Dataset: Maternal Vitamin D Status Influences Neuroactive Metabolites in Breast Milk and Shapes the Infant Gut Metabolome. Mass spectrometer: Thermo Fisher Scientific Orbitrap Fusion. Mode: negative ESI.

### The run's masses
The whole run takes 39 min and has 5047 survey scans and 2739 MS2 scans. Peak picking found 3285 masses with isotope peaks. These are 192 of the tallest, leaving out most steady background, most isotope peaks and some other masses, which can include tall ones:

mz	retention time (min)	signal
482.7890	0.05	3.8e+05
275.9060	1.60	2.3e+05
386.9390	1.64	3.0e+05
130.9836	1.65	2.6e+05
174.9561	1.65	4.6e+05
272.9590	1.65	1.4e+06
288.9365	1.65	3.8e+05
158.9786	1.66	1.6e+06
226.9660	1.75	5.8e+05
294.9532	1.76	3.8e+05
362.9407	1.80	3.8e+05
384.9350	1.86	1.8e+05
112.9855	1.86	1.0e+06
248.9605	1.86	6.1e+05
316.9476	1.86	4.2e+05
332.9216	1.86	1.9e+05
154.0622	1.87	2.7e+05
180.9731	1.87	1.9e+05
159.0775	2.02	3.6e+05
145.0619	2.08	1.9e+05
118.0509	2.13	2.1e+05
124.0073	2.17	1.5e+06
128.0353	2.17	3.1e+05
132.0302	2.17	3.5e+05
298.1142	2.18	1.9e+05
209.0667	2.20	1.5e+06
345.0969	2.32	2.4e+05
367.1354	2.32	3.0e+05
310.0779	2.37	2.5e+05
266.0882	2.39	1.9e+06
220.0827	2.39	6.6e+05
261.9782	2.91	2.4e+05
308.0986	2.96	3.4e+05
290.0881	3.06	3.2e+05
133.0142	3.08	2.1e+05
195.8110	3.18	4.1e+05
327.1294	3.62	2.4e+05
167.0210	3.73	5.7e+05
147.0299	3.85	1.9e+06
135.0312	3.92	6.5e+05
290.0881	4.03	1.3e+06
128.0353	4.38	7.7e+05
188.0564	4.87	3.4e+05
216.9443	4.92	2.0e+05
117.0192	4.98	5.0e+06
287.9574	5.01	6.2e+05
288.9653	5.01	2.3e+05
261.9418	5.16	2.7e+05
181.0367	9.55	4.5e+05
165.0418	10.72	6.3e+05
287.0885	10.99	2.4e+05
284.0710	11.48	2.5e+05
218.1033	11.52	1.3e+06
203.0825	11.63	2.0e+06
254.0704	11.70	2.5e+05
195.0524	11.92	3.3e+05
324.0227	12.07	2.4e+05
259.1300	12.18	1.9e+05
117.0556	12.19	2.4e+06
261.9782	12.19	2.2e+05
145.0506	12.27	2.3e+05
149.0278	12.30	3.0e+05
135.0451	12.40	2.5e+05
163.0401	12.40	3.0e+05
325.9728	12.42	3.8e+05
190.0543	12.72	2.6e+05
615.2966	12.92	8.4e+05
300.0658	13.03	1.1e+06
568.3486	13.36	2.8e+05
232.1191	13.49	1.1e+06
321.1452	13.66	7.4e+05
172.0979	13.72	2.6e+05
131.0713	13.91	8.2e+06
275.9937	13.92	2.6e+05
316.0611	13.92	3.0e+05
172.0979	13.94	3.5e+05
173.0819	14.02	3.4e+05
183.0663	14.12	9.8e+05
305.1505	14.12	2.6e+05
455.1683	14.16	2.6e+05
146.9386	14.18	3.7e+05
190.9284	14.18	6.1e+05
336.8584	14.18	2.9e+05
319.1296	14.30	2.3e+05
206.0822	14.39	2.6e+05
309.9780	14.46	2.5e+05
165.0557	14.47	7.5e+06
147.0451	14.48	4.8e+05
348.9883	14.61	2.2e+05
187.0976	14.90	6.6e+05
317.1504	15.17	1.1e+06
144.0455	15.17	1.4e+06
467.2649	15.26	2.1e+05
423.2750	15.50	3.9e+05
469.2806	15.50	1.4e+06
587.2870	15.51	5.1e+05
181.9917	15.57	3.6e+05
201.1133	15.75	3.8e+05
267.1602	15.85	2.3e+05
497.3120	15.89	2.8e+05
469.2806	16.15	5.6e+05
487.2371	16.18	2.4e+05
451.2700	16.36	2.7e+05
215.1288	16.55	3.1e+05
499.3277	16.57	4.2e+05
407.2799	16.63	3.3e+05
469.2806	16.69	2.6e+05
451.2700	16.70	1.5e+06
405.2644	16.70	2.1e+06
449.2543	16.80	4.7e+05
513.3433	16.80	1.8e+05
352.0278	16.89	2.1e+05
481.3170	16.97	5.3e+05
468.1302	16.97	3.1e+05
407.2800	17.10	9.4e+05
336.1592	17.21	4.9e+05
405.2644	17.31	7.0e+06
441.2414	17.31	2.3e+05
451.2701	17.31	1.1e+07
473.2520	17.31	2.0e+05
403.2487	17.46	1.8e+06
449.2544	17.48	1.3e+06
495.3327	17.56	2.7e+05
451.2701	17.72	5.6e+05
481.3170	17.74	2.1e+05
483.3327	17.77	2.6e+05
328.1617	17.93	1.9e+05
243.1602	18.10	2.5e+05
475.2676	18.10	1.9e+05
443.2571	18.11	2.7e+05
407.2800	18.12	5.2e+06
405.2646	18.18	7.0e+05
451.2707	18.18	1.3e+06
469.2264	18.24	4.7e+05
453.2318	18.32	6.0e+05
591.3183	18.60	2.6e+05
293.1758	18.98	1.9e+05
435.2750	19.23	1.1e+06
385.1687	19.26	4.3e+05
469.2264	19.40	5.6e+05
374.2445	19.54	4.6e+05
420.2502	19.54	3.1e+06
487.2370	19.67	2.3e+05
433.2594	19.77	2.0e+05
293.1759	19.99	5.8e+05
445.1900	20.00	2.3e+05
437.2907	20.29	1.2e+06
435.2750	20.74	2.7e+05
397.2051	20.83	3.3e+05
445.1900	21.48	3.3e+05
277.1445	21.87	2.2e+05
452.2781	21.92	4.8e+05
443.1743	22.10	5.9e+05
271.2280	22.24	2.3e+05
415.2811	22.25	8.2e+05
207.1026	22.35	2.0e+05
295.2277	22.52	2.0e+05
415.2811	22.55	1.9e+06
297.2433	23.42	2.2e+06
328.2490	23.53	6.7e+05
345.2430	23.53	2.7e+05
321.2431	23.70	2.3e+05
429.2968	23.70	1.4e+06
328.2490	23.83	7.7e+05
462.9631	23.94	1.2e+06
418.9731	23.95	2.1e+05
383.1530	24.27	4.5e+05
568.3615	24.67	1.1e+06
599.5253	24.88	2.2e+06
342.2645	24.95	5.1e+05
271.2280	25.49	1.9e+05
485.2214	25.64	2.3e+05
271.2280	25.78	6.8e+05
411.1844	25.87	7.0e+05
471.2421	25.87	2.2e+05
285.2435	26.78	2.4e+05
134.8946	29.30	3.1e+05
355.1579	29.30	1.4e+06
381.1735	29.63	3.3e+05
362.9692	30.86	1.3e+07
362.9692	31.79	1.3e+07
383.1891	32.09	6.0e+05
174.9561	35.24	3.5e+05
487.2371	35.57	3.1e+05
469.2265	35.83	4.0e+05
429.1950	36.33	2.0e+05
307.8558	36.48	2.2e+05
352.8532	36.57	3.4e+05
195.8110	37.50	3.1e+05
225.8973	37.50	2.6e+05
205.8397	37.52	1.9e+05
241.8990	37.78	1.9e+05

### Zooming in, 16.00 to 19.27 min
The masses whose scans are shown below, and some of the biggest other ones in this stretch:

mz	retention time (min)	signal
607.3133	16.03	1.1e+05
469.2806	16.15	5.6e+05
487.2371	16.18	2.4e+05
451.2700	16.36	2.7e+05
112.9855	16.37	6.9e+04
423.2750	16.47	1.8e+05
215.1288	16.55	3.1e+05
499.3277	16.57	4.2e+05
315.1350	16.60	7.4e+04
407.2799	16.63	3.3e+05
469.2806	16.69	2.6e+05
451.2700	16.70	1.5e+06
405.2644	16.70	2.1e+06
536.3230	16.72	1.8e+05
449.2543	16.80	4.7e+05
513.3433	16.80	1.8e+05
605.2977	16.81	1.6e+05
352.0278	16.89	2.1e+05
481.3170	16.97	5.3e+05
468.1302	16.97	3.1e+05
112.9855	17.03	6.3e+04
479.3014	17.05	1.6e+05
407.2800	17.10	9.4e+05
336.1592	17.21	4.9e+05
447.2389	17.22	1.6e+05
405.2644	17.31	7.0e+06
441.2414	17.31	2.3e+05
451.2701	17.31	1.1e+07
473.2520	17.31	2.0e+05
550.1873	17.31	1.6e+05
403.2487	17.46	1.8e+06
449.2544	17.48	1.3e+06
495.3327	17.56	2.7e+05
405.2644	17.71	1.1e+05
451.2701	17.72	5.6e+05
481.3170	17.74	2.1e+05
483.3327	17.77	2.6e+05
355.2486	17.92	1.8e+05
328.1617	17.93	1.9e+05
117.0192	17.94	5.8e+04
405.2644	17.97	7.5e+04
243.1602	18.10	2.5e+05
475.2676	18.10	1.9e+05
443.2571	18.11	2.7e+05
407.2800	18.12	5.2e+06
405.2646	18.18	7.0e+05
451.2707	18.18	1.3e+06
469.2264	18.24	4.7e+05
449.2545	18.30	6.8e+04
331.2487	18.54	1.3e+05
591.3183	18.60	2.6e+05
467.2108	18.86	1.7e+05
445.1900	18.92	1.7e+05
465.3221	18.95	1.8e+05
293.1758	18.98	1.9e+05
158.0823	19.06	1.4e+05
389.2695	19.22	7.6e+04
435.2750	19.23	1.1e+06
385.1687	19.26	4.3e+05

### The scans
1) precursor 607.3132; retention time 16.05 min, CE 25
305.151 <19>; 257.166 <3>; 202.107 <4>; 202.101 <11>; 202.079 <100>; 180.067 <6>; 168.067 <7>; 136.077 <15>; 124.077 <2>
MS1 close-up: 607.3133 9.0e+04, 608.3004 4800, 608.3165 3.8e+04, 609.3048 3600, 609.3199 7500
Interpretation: No confident match or formula.

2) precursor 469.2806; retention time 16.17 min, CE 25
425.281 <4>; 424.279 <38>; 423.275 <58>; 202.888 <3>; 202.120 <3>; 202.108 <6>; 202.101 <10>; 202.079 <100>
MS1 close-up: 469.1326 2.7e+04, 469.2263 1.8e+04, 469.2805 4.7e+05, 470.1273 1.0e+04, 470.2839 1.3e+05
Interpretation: Ion formula C25H41O8-; adduct and structure open. (p = 0.98).
Annotated peaks:
- 423.275 = C24H39O6- (loss of CH2O2)

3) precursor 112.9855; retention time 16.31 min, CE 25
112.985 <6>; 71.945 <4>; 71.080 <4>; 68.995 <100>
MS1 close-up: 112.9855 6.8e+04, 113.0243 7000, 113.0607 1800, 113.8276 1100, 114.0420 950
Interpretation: Likely formula C2HF3O2 ([M-H]-, ion C2F3O2-). (p = 0.99).
Annotated peaks:
- 112.985 = C2F3O2- (precursor)
- 68.995 = CF3- (loss of CO2)
Possible structures for C2HF3O2 [M-H]- (probability):
- Trifluoroacetic acid, O=C(O)C(F)(F)F 0.50
- 2,2-difluoro-2-hydroxyacetyl fluoride, O=C(F)C(O)(F)F 0.10
- difluoromethyl carbonofluoridate, O=C(F)OC(F)F 0.05
- none of these 0.35

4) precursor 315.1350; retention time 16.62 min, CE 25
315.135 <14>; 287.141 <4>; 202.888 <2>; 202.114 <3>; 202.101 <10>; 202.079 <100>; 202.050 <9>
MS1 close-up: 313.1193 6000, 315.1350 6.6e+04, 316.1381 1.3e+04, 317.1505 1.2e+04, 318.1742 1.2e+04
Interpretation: Level 4: C17H20N2O4 | [M-H]-.
Annotated peaks:
- 315.135 = C17H19N2O4- (precursor)
- 202.050 = C11H8NO3-

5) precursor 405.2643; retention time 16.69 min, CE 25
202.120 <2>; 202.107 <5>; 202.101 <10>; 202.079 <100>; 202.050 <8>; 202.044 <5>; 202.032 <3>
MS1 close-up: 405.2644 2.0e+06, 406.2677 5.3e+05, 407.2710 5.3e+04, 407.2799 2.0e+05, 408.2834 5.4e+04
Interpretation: Likely formula C24H38O5 ([M-H]-, ion C24H37O5-). (p = 0.96).
Possible structures for C24H38O5 [M-H]- (probability):
- 7-Ketodeoxycholic acid, CC(CCC(=O)O)C1CCC2C3C(=O)CC4CC(O)CCC4(C)C3CC(O)C12C 0.18
- none of these 0.82

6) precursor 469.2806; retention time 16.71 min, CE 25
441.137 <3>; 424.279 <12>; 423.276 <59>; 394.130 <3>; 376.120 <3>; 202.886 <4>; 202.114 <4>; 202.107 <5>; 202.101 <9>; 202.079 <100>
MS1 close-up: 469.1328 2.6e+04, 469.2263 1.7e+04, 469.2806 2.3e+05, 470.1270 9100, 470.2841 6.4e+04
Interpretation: Ion formula C25H41O8-; adduct and structure open. (p = 0.98).
Annotated peaks:
- 423.276 = C24H39O6- (loss of CH2O2)

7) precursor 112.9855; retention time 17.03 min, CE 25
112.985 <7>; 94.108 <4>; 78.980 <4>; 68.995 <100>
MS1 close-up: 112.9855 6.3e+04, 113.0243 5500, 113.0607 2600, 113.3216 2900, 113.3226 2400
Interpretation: Likely formula C2HF3O2 ([M-H]-, ion C2F3O2-). (p = 0.98).
Annotated peaks:
- 112.985 = C2F3O2- (precursor)
- 68.995 = CF3- (loss of CO2)
Possible structures for C2HF3O2 [M-H]- (probability):
- Trifluoroacetic acid, O=C(O)C(F)(F)F 0.49
- 2,2-difluoro-2-hydroxyacetyl fluoride, O=C(F)C(O)(F)F 0.10
- difluoromethyl carbonofluoridate, O=C(F)OC(F)F 0.05
- none of these 0.36

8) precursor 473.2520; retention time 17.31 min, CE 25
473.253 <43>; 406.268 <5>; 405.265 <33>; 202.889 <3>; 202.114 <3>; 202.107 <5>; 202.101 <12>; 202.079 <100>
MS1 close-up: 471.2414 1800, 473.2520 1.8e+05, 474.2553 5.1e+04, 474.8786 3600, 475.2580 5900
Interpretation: Ion formula C25H38NaO7-; adduct and structure open. This ion alone may not settle the call. (p = 0.91).
Annotated peaks:
- 473.253 = C25H38NaO7- (precursor)
- 405.265 = C24H37O5- (loss of CHNaO2)

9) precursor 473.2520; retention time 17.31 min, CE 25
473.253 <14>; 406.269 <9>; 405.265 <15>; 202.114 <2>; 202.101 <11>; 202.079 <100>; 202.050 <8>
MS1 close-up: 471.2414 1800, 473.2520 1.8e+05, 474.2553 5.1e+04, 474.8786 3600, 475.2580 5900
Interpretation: Ion formula C25H38NaO7-; adduct and structure open. This ion alone may not settle the call. (p = 0.91).
Annotated peaks:
- 473.253 = C25H38NaO7- (precursor)
- 405.265 = C24H37O5- (loss of CHNaO2)

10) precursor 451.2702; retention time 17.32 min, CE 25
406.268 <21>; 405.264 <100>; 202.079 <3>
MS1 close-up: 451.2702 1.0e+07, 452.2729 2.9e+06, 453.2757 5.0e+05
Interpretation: Ion formula C25H39O7-; adduct and structure open. (p = 0.93).
Annotated peaks:
- 405.264 = C24H37O5- (loss of CH2O2)

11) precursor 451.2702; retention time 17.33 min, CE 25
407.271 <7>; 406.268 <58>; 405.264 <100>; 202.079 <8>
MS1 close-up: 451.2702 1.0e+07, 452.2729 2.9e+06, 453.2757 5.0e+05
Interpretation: Ion formula C25H39O7-; adduct and structure open. (p = 1.00).
Annotated peaks:
- 405.264 = C24H37O5- (loss of CH2O2)

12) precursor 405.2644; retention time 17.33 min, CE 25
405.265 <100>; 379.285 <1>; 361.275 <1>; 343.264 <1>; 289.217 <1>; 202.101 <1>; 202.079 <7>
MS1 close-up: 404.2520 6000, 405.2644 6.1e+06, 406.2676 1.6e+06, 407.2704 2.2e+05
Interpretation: Elutes with scan 10, and together they fit one molecule, C24H38O5, as [M+HCOO]- there and [M-H]- here. That would make the ion C24H37O5-.
Annotated peaks:
- 405.265 = C24H37O5- (precursor)
- 361.275 = C23H37O3- (loss of CO2)
- 343.264 = C23H35O2- (loss of CH2O3)
- 289.217 = C19H29O2-
Possible structures for C24H38O5 [M-H]- (probability):
- 7-Ketodeoxycholic acid, CC(CCC(=O)O)C1CCC2C3C(=O)CC4CC(O)CCC4(C)C3CC(O)C12C 0.18
- none of these 0.82

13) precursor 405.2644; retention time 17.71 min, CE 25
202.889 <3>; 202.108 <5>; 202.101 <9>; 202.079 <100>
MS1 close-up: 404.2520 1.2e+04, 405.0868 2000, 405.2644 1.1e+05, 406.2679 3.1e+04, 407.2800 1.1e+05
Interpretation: Likely formula C24H38O5 ([M-H]-, ion C24H37O5-). (p = 0.97).
Possible structures for C24H38O5 [M-H]- (probability):
- 7-Ketodeoxycholic acid, CC(CCC(=O)O)C1CCC2C3C(=O)CC4CC(O)CCC4(C)C3CC(O)C12C 0.18
- none of these 0.82

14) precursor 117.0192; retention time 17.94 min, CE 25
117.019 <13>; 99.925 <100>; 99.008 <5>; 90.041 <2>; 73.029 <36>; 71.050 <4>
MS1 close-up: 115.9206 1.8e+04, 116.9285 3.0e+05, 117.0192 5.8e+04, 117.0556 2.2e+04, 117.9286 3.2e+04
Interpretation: Likely formula C4H6O4 ([M-H]-, ion C4H5O4-). The spectrum may be mixed.

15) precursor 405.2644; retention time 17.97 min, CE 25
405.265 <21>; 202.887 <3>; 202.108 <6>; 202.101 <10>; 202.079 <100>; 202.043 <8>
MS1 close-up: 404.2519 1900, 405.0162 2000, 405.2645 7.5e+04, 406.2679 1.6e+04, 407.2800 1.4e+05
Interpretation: Likely formula C24H38O5 ([M-H]-, ion C24H37O5-). (p = 0.96).
Possible structures for C24H38O5 [M-H]- (probability):
- 7-Ketodeoxycholic acid, CC(CCC(=O)O)C1CCC2C3C(=O)CC4CC(O)CCC4(C)C3CC(O)C12C 0.18
- none of these 0.82

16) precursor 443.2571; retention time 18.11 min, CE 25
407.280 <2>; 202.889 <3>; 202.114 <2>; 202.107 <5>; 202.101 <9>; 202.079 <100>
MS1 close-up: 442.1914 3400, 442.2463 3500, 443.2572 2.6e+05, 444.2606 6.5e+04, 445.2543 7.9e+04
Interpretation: Best ion formula, uncertain: C24H40ClO5-. This ion alone may not settle the call.

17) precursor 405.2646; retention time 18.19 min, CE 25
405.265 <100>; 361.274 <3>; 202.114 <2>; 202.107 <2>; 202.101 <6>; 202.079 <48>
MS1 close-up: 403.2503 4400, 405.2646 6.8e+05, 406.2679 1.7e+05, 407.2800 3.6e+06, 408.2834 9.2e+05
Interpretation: Likely formula C24H38O5 ([M-H]-, ion C24H37O5-). (p = 0.96).
Annotated peaks:
- 405.265 = C24H37O5- (precursor)
- 361.274 = C23H37O3- (loss of CO2)
Possible structures for C24H38O5 [M-H]- (probability):
- 7-Ketodeoxycholic acid, CC(CCC(=O)O)C1CCC2C3C(=O)CC4CC(O)CCC4(C)C3CC(O)C12C 0.18
- none of these 0.82

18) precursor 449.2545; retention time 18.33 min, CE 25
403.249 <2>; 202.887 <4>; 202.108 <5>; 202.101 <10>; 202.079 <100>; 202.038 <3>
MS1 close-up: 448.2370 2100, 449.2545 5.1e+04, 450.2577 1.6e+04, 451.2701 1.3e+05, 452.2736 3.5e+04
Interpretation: No confident match or formula.

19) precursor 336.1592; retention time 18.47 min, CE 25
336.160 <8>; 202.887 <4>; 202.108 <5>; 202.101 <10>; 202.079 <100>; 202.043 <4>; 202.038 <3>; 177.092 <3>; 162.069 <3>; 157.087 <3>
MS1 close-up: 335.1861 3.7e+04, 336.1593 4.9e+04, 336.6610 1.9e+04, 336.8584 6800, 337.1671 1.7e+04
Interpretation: Ranked ion formulas (unconfirmed): C14H27NO6P-, score 0.11.

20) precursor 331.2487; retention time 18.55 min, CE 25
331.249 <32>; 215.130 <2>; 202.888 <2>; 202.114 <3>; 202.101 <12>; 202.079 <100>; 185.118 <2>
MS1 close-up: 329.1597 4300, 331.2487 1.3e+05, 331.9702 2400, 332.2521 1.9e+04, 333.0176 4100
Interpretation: Best ion formula, uncertain: C18H35O5-. This spectrum alone may not be enough to confirm it. Some main peaks are unassigned, so the spectrum may be mixed.

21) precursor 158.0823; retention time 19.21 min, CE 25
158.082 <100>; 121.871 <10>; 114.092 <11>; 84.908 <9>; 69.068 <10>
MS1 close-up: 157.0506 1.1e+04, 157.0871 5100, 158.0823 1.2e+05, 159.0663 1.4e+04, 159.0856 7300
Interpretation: Likely formula C7H13NO3 ([M-H]-, ion C7H12NO3-).

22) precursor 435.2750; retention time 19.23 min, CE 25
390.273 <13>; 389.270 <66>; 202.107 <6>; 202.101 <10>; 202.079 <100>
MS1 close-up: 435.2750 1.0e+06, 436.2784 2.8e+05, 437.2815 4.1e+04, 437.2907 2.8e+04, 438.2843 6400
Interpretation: Ion formula C25H39O6-; adduct and structure open. (p = 0.90).
Annotated peaks:
- 389.270 = C24H37O4- (loss of CH2O2)

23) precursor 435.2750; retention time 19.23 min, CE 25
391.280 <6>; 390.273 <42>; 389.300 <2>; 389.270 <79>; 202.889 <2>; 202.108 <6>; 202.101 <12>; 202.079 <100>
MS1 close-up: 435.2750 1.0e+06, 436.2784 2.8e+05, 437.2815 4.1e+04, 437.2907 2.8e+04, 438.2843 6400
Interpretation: Ion formula C25H39O6-; adduct and structure open. (p = 0.90).
Annotated peaks:
- 389.270 = C24H37O4- (loss of CH2O2)

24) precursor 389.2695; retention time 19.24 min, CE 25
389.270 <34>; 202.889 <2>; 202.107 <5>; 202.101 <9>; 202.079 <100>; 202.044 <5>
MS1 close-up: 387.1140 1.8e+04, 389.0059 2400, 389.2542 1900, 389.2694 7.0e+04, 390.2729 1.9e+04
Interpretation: Appears at about the same time as scan 22, whose fragments include this mass, so it may be a piece formed before the scan. Without that clue: Best ion formula, uncertain: C24H37O4-.

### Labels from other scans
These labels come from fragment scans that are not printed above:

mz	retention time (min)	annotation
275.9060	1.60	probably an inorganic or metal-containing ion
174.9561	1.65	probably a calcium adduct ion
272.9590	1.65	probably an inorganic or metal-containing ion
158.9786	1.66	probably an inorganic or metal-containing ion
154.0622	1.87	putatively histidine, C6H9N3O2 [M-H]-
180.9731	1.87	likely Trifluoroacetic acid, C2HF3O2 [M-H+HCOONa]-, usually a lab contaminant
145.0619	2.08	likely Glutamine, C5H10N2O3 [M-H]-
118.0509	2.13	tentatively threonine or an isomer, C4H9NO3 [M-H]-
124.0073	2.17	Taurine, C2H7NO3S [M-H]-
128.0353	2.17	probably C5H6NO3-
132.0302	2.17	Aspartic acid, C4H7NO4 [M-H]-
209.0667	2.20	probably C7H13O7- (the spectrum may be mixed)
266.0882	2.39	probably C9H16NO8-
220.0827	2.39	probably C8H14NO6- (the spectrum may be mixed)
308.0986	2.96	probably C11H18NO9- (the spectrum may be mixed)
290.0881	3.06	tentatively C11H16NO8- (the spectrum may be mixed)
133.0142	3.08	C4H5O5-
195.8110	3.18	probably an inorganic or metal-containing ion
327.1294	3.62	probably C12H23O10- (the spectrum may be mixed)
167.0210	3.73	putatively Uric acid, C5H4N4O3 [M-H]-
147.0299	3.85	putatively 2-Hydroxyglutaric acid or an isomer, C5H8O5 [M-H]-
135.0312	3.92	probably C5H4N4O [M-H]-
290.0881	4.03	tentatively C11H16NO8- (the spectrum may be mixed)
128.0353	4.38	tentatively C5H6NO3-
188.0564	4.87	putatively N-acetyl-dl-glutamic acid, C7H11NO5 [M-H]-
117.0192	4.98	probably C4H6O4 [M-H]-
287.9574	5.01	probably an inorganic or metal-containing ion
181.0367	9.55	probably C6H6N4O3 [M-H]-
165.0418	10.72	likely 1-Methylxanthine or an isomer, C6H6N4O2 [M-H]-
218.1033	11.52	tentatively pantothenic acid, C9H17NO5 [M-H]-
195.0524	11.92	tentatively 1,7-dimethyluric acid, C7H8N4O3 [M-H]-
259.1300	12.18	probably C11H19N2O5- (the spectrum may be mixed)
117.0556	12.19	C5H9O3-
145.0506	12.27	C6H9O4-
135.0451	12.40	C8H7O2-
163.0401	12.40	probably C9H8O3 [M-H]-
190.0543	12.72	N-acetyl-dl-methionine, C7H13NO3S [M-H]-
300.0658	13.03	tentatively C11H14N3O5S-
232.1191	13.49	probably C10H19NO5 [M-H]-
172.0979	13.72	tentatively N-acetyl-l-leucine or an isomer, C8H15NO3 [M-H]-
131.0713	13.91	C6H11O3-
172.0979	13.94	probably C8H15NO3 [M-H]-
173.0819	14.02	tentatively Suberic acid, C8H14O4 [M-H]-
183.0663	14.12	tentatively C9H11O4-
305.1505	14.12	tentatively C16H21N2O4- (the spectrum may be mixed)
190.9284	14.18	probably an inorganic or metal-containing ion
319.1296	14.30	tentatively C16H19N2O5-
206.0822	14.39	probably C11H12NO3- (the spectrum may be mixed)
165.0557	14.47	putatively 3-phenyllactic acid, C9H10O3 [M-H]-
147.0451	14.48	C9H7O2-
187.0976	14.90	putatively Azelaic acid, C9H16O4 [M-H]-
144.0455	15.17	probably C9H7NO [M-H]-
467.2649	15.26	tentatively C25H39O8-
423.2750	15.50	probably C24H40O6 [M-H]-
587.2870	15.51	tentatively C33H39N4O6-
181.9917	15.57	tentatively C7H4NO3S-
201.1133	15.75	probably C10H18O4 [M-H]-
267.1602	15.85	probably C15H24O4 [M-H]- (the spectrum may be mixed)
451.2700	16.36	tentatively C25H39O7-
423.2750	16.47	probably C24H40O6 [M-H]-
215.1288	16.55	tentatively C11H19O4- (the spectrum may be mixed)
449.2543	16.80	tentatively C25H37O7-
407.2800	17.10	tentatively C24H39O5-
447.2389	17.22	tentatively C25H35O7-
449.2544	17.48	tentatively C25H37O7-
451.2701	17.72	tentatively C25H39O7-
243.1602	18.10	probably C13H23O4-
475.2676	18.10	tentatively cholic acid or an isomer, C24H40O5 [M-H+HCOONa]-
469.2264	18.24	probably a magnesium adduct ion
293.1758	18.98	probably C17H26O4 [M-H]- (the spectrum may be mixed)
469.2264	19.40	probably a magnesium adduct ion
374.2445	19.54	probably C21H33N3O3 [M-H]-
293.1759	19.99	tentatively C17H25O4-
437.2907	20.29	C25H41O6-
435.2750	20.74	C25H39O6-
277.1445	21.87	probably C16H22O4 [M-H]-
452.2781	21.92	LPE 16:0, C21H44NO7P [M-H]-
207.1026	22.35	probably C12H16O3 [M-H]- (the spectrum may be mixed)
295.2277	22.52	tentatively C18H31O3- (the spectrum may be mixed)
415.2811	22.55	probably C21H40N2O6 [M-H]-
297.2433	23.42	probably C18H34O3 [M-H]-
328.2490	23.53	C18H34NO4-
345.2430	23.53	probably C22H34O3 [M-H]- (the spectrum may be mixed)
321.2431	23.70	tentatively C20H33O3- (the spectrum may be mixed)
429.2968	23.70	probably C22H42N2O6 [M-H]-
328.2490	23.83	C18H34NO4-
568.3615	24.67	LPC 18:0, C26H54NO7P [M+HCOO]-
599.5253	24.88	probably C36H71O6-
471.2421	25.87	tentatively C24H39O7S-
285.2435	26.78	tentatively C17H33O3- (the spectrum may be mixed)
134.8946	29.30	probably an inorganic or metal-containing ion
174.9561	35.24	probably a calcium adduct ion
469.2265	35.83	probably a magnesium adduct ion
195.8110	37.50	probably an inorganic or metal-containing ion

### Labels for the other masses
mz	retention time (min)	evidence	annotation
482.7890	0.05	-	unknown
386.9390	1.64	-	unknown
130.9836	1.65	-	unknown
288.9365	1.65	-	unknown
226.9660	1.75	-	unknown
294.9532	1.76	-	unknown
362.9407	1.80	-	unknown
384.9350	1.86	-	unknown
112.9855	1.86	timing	probably [M-H]- of the molecule that gives 180.9731 (likely Trifluoroacetic acid), usually a lab contaminant
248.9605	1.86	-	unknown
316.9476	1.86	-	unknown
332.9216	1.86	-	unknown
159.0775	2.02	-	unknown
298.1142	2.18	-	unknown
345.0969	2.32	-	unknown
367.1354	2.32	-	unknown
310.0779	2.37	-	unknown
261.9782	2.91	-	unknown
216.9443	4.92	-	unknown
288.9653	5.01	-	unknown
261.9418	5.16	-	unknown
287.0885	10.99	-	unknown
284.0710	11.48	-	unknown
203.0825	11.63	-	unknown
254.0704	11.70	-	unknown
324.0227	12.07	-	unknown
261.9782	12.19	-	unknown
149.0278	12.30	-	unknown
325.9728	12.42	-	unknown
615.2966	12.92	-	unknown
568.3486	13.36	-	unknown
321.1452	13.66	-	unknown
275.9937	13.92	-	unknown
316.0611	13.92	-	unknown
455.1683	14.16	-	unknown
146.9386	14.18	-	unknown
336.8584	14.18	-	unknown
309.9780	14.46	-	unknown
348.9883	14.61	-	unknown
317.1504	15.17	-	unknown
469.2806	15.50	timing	probably [M+HCOO]- of the molecule that gives 423.2750 (C24H40O6)
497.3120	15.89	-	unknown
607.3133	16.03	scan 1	unknown
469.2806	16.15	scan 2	C25H41O8-
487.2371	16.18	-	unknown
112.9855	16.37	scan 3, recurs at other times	probably C2HF3O2 [M-H]- (perhaps background, or a peak's tail)
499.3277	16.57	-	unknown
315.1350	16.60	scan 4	probably C17H20N2O4 [M-H]-
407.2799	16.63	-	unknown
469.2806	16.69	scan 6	C25H41O8-
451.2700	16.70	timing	probably [M+HCOO]- of the molecule that gives 405.2644 (C24H38O5)
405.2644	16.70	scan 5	probably C24H38O5 [M-H]-
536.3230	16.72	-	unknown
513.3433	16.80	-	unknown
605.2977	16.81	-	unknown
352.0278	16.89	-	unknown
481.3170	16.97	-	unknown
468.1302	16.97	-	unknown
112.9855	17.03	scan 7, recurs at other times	probably C2HF3O2 [M-H]- (perhaps background, or a peak's tail)
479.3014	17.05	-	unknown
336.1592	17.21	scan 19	unknown
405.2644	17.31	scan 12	probably C24H38O5 [M-H]-
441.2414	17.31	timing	probably [M+Cl]- of the molecule that gives 405.2644 (C24H38O5)
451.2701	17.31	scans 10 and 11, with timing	probably [M+HCOO]- of the molecule that gives 405.2644 (C24H38O5)
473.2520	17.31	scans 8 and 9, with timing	probably [M-H+HCOONa]- of the molecule that gives 405.2644 (C24H38O5)
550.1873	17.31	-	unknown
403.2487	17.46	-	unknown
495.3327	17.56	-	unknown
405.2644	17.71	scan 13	probably C24H38O5 [M-H]-
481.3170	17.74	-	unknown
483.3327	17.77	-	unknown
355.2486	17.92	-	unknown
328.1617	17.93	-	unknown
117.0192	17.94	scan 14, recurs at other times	probably C4H6O4 [M-H]- (the spectrum may be mixed) (perhaps background, or a peak's tail)
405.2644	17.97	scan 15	probably C24H38O5 [M-H]-
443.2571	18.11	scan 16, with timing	probably [M+Cl]- of the molecule that gives 475.2676 (tentatively cholic acid or an isomer)
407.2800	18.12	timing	probably [M-H]- of the molecule that gives 475.2676 (tentatively cholic acid or an isomer)
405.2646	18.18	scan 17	probably C24H38O5 [M-H]-
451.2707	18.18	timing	probably [M+HCOO]- of the molecule that gives 405.2646 (C24H38O5)
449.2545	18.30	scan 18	unknown
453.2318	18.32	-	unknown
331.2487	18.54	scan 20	tentatively C18H35O5- (the spectrum may be mixed)
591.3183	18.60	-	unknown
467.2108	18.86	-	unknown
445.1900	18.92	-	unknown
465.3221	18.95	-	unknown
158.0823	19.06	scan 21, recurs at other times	probably C7H13NO3 [M-H]- (perhaps background, or a peak's tail)
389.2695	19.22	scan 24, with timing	C24H37O4-, probably an in-source fragment of the molecule that gives 435.2750 (C25H39O6-)
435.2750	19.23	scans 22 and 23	C25H39O6-
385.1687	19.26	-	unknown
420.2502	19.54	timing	probably [M+HCOO]- of the molecule that gives 374.2445 (C21H33N3O3)
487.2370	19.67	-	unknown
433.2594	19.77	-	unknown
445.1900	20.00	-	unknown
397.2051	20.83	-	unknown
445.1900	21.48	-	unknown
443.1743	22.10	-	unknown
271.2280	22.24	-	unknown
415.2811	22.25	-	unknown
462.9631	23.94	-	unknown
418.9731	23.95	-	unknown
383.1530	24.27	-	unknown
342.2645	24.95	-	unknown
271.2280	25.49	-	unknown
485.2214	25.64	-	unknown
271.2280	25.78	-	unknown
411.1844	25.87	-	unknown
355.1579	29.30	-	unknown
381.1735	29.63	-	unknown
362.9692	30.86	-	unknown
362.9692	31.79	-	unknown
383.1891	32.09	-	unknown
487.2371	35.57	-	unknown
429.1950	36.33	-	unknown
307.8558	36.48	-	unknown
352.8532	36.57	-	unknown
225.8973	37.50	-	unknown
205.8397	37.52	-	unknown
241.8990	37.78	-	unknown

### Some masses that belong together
- At 1.87 min, 2 masses probably come from one molecule, likely Trifluoroacetic acid (C2HF3O2), usually a lab contaminant: 180.9731 [M-H+HCOONa]- and 112.9855 [M-H]-.
- At 15.50 min, 2 masses probably come from one molecule, C24H40O6: 423.2750 [M-H]- and 469.2806 [M+HCOO]-.
- At 16.70 min, 2 masses probably come from one molecule, C24H38O5: 405.2644 [M-H]- and 451.2700 [M+HCOO]-.
- At 17.31 min, 4 masses probably come from one molecule, C24H38O5: 405.2644 [M-H]-, 451.2701 [M+HCOO]-, 441.2414 [M+Cl]- and 473.2520 [M-H+HCOONa]-.
- At 18.10 min, 3 masses probably come from one molecule, tentatively cholic acid or an isomer (C24H40O5): 475.2676 [M-H+HCOONa]-, 407.2800 [M-H]- and 443.2571 [M+Cl]-.
- At 18.18 min, 2 masses probably come from one molecule, C24H38O5: 405.2646 [M-H]- and 451.2707 [M+HCOO]-.
- At 19.54 min, 2 masses probably come from one molecule, C21H33N3O3: 374.2445 [M-H]- and 420.2502 [M+HCOO]-.